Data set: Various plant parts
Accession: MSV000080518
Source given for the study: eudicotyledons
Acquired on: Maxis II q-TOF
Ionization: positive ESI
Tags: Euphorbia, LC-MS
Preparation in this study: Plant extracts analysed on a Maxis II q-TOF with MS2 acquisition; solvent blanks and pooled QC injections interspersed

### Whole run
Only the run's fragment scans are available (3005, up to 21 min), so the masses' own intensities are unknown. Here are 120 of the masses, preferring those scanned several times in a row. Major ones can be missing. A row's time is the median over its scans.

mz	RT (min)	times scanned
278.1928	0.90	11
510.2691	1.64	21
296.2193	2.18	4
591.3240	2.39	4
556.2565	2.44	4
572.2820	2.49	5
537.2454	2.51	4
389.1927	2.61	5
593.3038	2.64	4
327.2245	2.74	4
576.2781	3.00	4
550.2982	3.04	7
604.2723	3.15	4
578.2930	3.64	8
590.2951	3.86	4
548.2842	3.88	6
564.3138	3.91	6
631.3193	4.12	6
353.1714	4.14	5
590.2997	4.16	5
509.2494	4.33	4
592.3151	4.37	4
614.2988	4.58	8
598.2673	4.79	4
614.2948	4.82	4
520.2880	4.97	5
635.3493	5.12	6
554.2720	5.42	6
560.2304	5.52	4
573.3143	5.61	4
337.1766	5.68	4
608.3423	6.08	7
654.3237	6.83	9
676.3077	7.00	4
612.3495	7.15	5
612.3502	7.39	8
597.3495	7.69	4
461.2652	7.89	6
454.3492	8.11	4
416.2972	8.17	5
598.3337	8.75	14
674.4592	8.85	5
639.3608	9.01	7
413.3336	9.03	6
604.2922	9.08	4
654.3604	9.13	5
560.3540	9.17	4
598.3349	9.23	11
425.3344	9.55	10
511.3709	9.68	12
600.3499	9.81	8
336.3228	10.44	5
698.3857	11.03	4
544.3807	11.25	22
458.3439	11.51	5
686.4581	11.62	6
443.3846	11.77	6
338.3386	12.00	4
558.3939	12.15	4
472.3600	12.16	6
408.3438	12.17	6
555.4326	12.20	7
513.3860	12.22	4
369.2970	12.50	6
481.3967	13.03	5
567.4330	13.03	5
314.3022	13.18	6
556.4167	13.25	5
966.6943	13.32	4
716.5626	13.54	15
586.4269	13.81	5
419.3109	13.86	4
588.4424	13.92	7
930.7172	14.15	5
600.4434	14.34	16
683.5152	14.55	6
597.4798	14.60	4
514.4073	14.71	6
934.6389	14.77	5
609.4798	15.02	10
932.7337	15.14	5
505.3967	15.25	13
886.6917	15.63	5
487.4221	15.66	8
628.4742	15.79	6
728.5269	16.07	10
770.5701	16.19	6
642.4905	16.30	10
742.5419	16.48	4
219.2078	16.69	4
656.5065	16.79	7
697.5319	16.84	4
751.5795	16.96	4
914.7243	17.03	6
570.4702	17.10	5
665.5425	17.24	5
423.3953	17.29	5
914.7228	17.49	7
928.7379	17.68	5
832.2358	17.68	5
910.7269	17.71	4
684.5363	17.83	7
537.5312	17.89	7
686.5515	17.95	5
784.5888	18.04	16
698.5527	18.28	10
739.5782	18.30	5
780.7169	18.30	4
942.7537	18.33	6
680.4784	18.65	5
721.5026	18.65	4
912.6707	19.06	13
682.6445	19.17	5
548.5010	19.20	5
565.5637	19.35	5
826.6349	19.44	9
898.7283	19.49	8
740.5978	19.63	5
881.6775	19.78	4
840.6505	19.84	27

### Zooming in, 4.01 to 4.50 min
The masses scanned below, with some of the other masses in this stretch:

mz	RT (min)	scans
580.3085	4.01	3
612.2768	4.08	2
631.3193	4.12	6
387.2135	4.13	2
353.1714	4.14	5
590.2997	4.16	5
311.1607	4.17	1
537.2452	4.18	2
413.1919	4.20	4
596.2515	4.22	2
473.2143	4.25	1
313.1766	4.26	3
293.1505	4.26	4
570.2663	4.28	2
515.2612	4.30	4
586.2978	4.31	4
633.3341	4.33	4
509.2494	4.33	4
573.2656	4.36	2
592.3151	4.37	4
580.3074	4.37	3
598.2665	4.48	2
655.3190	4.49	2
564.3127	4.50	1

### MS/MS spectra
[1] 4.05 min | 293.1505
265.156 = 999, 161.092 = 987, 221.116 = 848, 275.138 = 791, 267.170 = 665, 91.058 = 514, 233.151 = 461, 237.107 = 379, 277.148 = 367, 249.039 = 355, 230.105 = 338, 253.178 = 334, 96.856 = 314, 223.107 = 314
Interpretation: Losses from the precursor: H2O to 275.138, CO to 265.156. Tentative formulas, best first: C15H21N2O4+ 0.31.

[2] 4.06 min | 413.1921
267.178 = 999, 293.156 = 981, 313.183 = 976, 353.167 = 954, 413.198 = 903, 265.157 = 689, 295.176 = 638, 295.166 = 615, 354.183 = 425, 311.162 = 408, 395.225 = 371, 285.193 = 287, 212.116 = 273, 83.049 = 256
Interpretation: Losses from the precursor: C2H4O2 to 353.167.

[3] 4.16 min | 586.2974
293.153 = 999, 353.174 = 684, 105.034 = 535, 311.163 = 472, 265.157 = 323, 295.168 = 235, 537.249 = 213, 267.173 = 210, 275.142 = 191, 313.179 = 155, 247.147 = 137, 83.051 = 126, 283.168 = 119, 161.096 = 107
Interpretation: Likely formula C32H40O9 ([M+NH4]+, ion C32H44NO9+). This scan alone may not settle the call.
Peaks:
  83.051 C5H7O+
  105.034 C7H5O+
  161.096 C11H13O+
  247.147 C19H19+
  265.157 C19H21O+
  267.173 C19H23O+
  275.142 C20H19O+
  283.168 C19H23O2+
  293.153 C20H21O2+
  295.168 C20H23O2+
  311.163 C20H23O3+
  313.179 C20H25O3+
  353.174 C22H25O4+
  537.249 C31H37O8+

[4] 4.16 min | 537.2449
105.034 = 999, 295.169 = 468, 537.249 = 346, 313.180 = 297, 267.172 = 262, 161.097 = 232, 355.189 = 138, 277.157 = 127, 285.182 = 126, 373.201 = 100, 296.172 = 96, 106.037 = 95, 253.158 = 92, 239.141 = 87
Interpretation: Best ion formula, uncertain: C29H38NaO8+. Another ion of the same compound would help confirm this.
Peaks:
  105.034 C7H5O+
  161.097 C11H13O+
  537.249 C29H38NaO8+ precursor

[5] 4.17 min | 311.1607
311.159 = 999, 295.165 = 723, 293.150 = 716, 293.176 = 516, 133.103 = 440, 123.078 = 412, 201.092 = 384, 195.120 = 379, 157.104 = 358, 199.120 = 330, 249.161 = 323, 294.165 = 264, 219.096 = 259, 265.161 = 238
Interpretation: Losses from the precursor: H2O to 293.150.

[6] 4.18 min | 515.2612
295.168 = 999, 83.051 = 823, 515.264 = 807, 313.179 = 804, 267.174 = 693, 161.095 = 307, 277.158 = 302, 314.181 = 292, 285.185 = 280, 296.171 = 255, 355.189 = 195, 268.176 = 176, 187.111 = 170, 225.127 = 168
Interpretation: Best ion formula, uncertain: C29H39O8+. Class: Prenol lipids.
Peaks:
  161.095 C11H13O+
  187.111 C13H15O+
  225.127 C16H17O+
  267.174 C19H23O+
  277.158 C20H21O+
  285.185 C19H25O2+
  295.168 C20H23O2+
  313.179 C20H25O3+
  355.189 C22H27O4+
  515.264 C29H39O8+ precursor

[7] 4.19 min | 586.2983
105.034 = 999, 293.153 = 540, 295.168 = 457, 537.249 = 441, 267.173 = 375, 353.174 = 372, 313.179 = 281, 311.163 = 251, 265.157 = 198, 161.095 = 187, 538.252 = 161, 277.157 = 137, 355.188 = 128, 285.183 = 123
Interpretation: Likely formula C32H40O9 ([M+NH4]+, ion C32H44NO9+).
Peaks:
  105.034 C7H5O+
  161.095 C11H13O+
  265.157 C19H21O+
  267.173 C19H23O+
  277.157 C20H21O+
  285.183 C19H25O2+
  293.153 C20H21O2+
  295.168 C20H23O2+
  311.163 C20H23O3+
  313.179 C20H25O3+
  353.174 C22H25O4+
  355.188 C22H27O4+
  537.249 C31H37O8+

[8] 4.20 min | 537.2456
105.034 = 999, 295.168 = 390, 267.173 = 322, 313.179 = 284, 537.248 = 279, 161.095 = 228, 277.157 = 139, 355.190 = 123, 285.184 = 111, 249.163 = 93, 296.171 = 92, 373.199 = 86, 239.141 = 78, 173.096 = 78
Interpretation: Best ion formula, uncertain: C29H38NaO8+. Another ion of the same compound would help confirm this.
Peaks:
  105.034 C7H5O+
  173.096 C12H13O+
  537.248 C29H38NaO8+ precursor

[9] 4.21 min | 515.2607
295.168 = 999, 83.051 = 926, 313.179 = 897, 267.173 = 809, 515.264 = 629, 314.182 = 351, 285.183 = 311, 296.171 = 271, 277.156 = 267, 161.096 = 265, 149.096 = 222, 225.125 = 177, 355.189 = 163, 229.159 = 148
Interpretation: Best ion formula, uncertain: C29H39O8+. Class: Prenol lipids.
Peaks:
  149.096 C10H13O+
  161.096 C11H13O+
  225.125 C16H17O+
  229.159 C16H21O+
  267.173 C19H23O+
  277.156 C20H21O+
  285.183 C19H25O2+
  295.168 C20H23O2+
  313.179 C20H25O3+
  355.189 C22H27O4+
  515.264 C29H39O8+ precursor

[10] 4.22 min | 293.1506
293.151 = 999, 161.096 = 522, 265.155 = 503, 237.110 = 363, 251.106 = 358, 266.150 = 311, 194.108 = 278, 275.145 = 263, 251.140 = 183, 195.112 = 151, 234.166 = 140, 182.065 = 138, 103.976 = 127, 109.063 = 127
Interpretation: Losses from the precursor: CO to 265.155, C2H2O to 251.140. Tentative formulas, best first: C15H21N2O4+ 0.11.

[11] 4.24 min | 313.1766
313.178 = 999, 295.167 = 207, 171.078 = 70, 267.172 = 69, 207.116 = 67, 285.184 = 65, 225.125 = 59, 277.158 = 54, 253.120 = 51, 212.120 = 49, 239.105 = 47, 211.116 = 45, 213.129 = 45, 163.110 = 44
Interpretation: Composition C20H25O3+; not identified further. This scan alone may not settle the call.
Peaks:
  163.110 C11H15O+
  207.116 C16H15+
  213.129 C15H17O+
  225.125 C16H17O+
  239.105 C16H15O2+
  253.120 C17H17O2+
  267.172 C19H23O+
  277.158 C20H21O+
  285.184 C19H25O2+
  295.167 C20H23O2+
  313.178 C20H25O3+ precursor

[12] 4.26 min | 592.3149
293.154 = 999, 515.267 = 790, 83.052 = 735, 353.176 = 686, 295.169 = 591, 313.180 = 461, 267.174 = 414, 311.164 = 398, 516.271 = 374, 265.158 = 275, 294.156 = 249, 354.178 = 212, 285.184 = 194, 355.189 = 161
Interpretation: Likely formula C31H42O10 ([M+NH4]+, ion C31H46NO10+). This scan alone may not settle the call.
Peaks:
  265.158 C19H21O+
  267.174 C19H23O+
  285.184 C19H25O2+
  293.154 C20H21O2+
  295.169 C20H23O2+
  311.164 C20H23O3+
  313.180 C20H25O3+
  355.189 C22H27O4+
  515.267 C29H39O8+

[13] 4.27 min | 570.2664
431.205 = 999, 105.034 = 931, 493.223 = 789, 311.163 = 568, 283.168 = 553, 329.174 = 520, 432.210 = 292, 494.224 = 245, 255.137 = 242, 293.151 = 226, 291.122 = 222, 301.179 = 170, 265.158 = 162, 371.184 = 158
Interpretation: Likely formula C31H36O9 ([M+NH4]+, ion C31H40NO9+). Class: Prenol lipids.
Peaks:
  105.034 C7H5O+
  255.137 C17H19O2+
  265.158 C19H21O+
  283.168 C19H23O2+
  291.122 C16H19O5+
  293.151 C20H21O2+
  301.179 C19H25O3+
  311.163 C20H23O3+
  329.174 C20H25O4+
  371.184 C22H27O5+
  431.205 C24H31O7+
  493.223 C29H33O7+

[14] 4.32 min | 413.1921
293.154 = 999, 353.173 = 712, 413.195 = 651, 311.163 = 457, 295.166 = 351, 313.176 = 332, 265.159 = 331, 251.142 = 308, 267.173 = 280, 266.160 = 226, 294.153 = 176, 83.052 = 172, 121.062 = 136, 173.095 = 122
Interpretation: Losses from the precursor: C2H4O2 to 353.173, C6H10O5 to 251.142.

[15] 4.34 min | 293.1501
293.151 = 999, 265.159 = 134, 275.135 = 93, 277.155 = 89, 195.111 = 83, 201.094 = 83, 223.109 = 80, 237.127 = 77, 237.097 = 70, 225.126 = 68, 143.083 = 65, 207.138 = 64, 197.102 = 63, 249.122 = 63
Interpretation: Composition C20H21O2+; not identified further. Possibly formed in the source.

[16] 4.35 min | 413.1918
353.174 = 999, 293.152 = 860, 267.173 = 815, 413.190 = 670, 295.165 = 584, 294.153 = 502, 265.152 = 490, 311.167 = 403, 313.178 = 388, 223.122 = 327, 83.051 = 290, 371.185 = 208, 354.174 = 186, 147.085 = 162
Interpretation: By mass alone: 83.051 C5H7O+.

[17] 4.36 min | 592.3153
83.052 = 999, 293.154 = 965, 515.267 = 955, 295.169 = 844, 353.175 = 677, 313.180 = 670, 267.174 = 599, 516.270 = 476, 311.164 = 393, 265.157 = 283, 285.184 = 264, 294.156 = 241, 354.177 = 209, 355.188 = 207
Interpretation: Likely formula C31H42O10 ([M+NH4]+, ion C31H46NO10+). This scan alone may not settle the call.
Peaks:
  265.157 C19H21O+
  267.174 C19H23O+
  285.184 C19H25O2+
  293.154 C20H21O2+
  295.169 C20H23O2+
  311.164 C20H23O3+
  313.180 C20H25O3+
  353.175 C22H25O4+
  355.188 C22H27O4+
  515.267 C29H39O8+

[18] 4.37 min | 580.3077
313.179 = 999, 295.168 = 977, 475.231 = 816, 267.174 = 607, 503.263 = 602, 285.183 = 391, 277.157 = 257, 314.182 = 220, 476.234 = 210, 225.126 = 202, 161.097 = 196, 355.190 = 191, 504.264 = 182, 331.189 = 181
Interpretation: Likely formula C30H42O10 ([M+NH4]+, ion C30H46NO10+). Class: Prenol lipids.
Peaks:
  161.097 C11H13O+
  225.126 C16H17O+
  267.174 C19H23O+
  277.157 C20H21O+
  285.183 C19H25O2+
  295.168 C20H23O2+
  313.179 C20H25O3+
  331.189 C20H27O4+
  355.190 C22H27O4+
  475.231 C26H35O8+
  503.263 C28H39O8+

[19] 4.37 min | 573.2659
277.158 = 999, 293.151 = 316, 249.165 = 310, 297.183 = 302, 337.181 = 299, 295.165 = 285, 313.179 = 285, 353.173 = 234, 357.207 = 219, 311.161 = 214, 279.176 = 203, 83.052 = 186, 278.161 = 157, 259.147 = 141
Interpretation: Best ion formula, uncertain: C31H41O10+. Another ion of the same compound would help confirm this.
Peaks:
  249.165 C19H21+
  259.147 C20H19+
  277.158 C20H21O+
  279.176 C20H23O+
  293.151 C20H21O2+
  297.183 C20H25O2+
  311.161 C20H23O3+
  313.179 C20H25O3+
  353.173 C22H25O4+
  357.207 C22H29O4+

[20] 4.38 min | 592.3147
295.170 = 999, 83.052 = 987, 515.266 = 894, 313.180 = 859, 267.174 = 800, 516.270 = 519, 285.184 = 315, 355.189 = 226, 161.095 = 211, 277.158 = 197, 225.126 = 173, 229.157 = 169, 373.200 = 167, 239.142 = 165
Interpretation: Likely formula C31H42O10 ([M+NH4]+, ion C31H46NO10+). This scan alone may not settle the call.
Peaks:
  161.095 C11H13O+
  225.126 C16H17O+
  229.157 C16H21O+
  239.142 C17H19O+
  267.174 C19H23O+
  277.158 C20H21O+
  285.184 C19H25O2+
  295.170 C20H23O2+
  313.180 C20H25O3+
  355.189 C22H27O4+
  373.200 C22H29O5+
  515.266 C29H39O8+

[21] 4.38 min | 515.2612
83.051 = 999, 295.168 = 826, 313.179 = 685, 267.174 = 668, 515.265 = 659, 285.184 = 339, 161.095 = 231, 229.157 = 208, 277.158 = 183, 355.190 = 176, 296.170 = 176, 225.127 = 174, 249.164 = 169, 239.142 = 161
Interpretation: Best ion formula, uncertain: C29H39O8+. Class: Prenol lipids.
Peaks:
  161.095 C11H13O+
  225.127 C16H17O+
  229.157 C16H21O+
  239.142 C17H19O+
  249.164 C19H21+
  267.174 C19H23O+
  277.158 C20H21O+
  285.184 C19H25O2+
  295.168 C20H23O2+
  313.179 C20H25O3+
  355.190 C22H27O4+
  515.265 C29H39O8+ precursor

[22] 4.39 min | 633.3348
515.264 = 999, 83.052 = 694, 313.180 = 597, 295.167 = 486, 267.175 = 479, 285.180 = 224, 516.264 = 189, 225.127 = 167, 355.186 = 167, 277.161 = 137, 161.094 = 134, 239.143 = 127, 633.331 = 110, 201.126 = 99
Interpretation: Best ion formula, uncertain: C33H49N2O10+. Another ion of the same compound would help confirm this.
Peaks:
  161.094 C11H13O+
  201.126 C14H17O+
  225.127 C16H17O+
  239.143 C17H19O+
  267.175 C19H23O+
  285.180 C14H25N2O4+
  313.180 C20H25O3+
  516.264 C28H38NO8+
  633.331 C33H49N2O10+ precursor

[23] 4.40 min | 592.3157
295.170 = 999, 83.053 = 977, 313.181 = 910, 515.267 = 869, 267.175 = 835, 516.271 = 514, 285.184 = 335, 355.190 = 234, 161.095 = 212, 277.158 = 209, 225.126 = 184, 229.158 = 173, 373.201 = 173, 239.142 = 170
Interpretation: Likely formula C31H42O10 ([M+NH4]+, ion C31H46NO10+). This scan alone may not settle the call.
Peaks:
  161.095 C11H13O+
  225.126 C16H17O+
  229.158 C16H21O+
  239.142 C17H19O+
  267.175 C19H23O+
  277.158 C20H21O+
  285.184 C19H25O2+
  295.170 C20H23O2+
  313.181 C20H25O3+
  355.190 C22H27O4+
  373.201 C22H29O5+
  515.267 C29H39O8+

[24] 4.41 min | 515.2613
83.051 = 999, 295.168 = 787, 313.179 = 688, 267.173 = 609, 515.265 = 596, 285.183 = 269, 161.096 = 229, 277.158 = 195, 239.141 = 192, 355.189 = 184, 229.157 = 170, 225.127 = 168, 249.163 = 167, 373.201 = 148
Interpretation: Best ion formula, uncertain: C29H39O8+. Class: Prenol lipids.
Peaks:
  161.096 C11H13O+
  225.127 C16H17O+
  229.157 C16H21O+
  239.141 C17H19O+
  249.163 C19H21+
  267.173 C19H23O+
  277.158 C20H21O+
  285.183 C19H25O2+
  295.168 C20H23O2+
  313.179 C20H25O3+
  355.189 C22H27O4+
  373.201 C22H29O5+
  515.265 C29H39O8+ precursor

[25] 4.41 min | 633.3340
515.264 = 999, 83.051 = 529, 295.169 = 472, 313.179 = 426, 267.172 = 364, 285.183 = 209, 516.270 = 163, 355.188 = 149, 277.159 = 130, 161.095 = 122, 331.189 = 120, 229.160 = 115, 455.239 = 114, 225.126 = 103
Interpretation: Best ion formula, uncertain: C33H49N2O10+. Another ion of the same compound would help confirm this.
Peaks:
  83.051 C5H7O+
  161.095 C11H13O+
  225.126 C16H17O+
  229.160 C16H21O+
  277.159 C20H21O+
  295.169 C20H23O2+

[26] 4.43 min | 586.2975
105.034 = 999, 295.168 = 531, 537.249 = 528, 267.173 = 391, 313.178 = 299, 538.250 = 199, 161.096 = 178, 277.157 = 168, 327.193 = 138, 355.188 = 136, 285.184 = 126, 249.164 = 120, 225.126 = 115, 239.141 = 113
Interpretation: Likely formula C32H40O9 ([M+NH4]+, ion C32H44NO9+).
Peaks:
  105.034 C7H5O+
  161.096 C11H13O+
  225.126 C16H17O+
  239.141 C17H19O+
  249.164 C19H21+
  267.173 C19H23O+
  277.157 C20H21O+
  285.184 C19H25O2+
  295.168 C20H23O2+
  313.178 C20H25O3+
  327.193 C21H27O3+
  355.188 C22H27O4+
  537.249 C31H37O8+

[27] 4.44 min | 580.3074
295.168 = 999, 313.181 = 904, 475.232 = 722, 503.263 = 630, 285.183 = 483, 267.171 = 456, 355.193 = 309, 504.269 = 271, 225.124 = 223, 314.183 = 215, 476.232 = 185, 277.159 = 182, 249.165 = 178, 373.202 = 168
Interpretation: Likely formula C30H42O10 ([M+NH4]+, ion C30H46NO10+). Class: Prenol lipids.
Peaks:
  249.165 C19H21+
  267.171 C19H23O+
  277.159 C20H21O+
  285.183 C19H25O2+
  295.168 C20H23O2+
  475.232 C26H35O8+
  503.263 C28H39O8+

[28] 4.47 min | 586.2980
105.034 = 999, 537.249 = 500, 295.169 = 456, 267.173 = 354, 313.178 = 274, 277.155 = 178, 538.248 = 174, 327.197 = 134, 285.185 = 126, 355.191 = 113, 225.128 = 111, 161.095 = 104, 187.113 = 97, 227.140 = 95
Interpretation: Likely formula C32H40O9 ([M+NH4]+, ion C32H44NO9+).
Peaks:
  105.034 C7H5O+
  161.095 C11H13O+
  187.113 C13H15O+
  225.128 C16H17O+
  227.140 C16H19O+
  267.173 C19H23O+
  277.155 C20H21O+
  285.185 C19H25O2+
  295.169 C20H23O2+
  313.178 C20H25O3+
  355.191 C22H27O4+
  537.249 C31H37O8+
  538.248 C30H36NO8+

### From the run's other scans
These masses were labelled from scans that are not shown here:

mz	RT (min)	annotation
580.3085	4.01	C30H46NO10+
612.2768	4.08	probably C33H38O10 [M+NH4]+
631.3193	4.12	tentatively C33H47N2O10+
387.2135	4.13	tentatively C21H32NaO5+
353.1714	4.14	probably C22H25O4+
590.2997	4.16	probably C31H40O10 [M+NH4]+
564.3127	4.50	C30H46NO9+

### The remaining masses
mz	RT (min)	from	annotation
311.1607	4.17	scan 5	unlabelled
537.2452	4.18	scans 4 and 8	tentatively C29H38NaO8+
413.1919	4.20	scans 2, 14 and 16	unlabelled
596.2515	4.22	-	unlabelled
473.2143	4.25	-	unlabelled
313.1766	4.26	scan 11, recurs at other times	probably C20H25O3+ (perhaps background, or a peak's tail)
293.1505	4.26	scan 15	probably C20H21O2+
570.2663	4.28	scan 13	probably C31H36O9 [M+NH4]+
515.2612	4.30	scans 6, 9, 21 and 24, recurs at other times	tentatively C29H39O8+ (perhaps background, or a peak's tail)
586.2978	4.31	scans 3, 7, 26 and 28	probably C32H40O9 [M+NH4]+
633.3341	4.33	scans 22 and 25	tentatively C33H49N2O10+
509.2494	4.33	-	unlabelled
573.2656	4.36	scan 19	tentatively C31H41O10+
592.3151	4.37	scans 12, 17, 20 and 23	probably C31H42O10 [M+NH4]+
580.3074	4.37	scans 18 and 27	probably C30H42O10 [M+NH4]+
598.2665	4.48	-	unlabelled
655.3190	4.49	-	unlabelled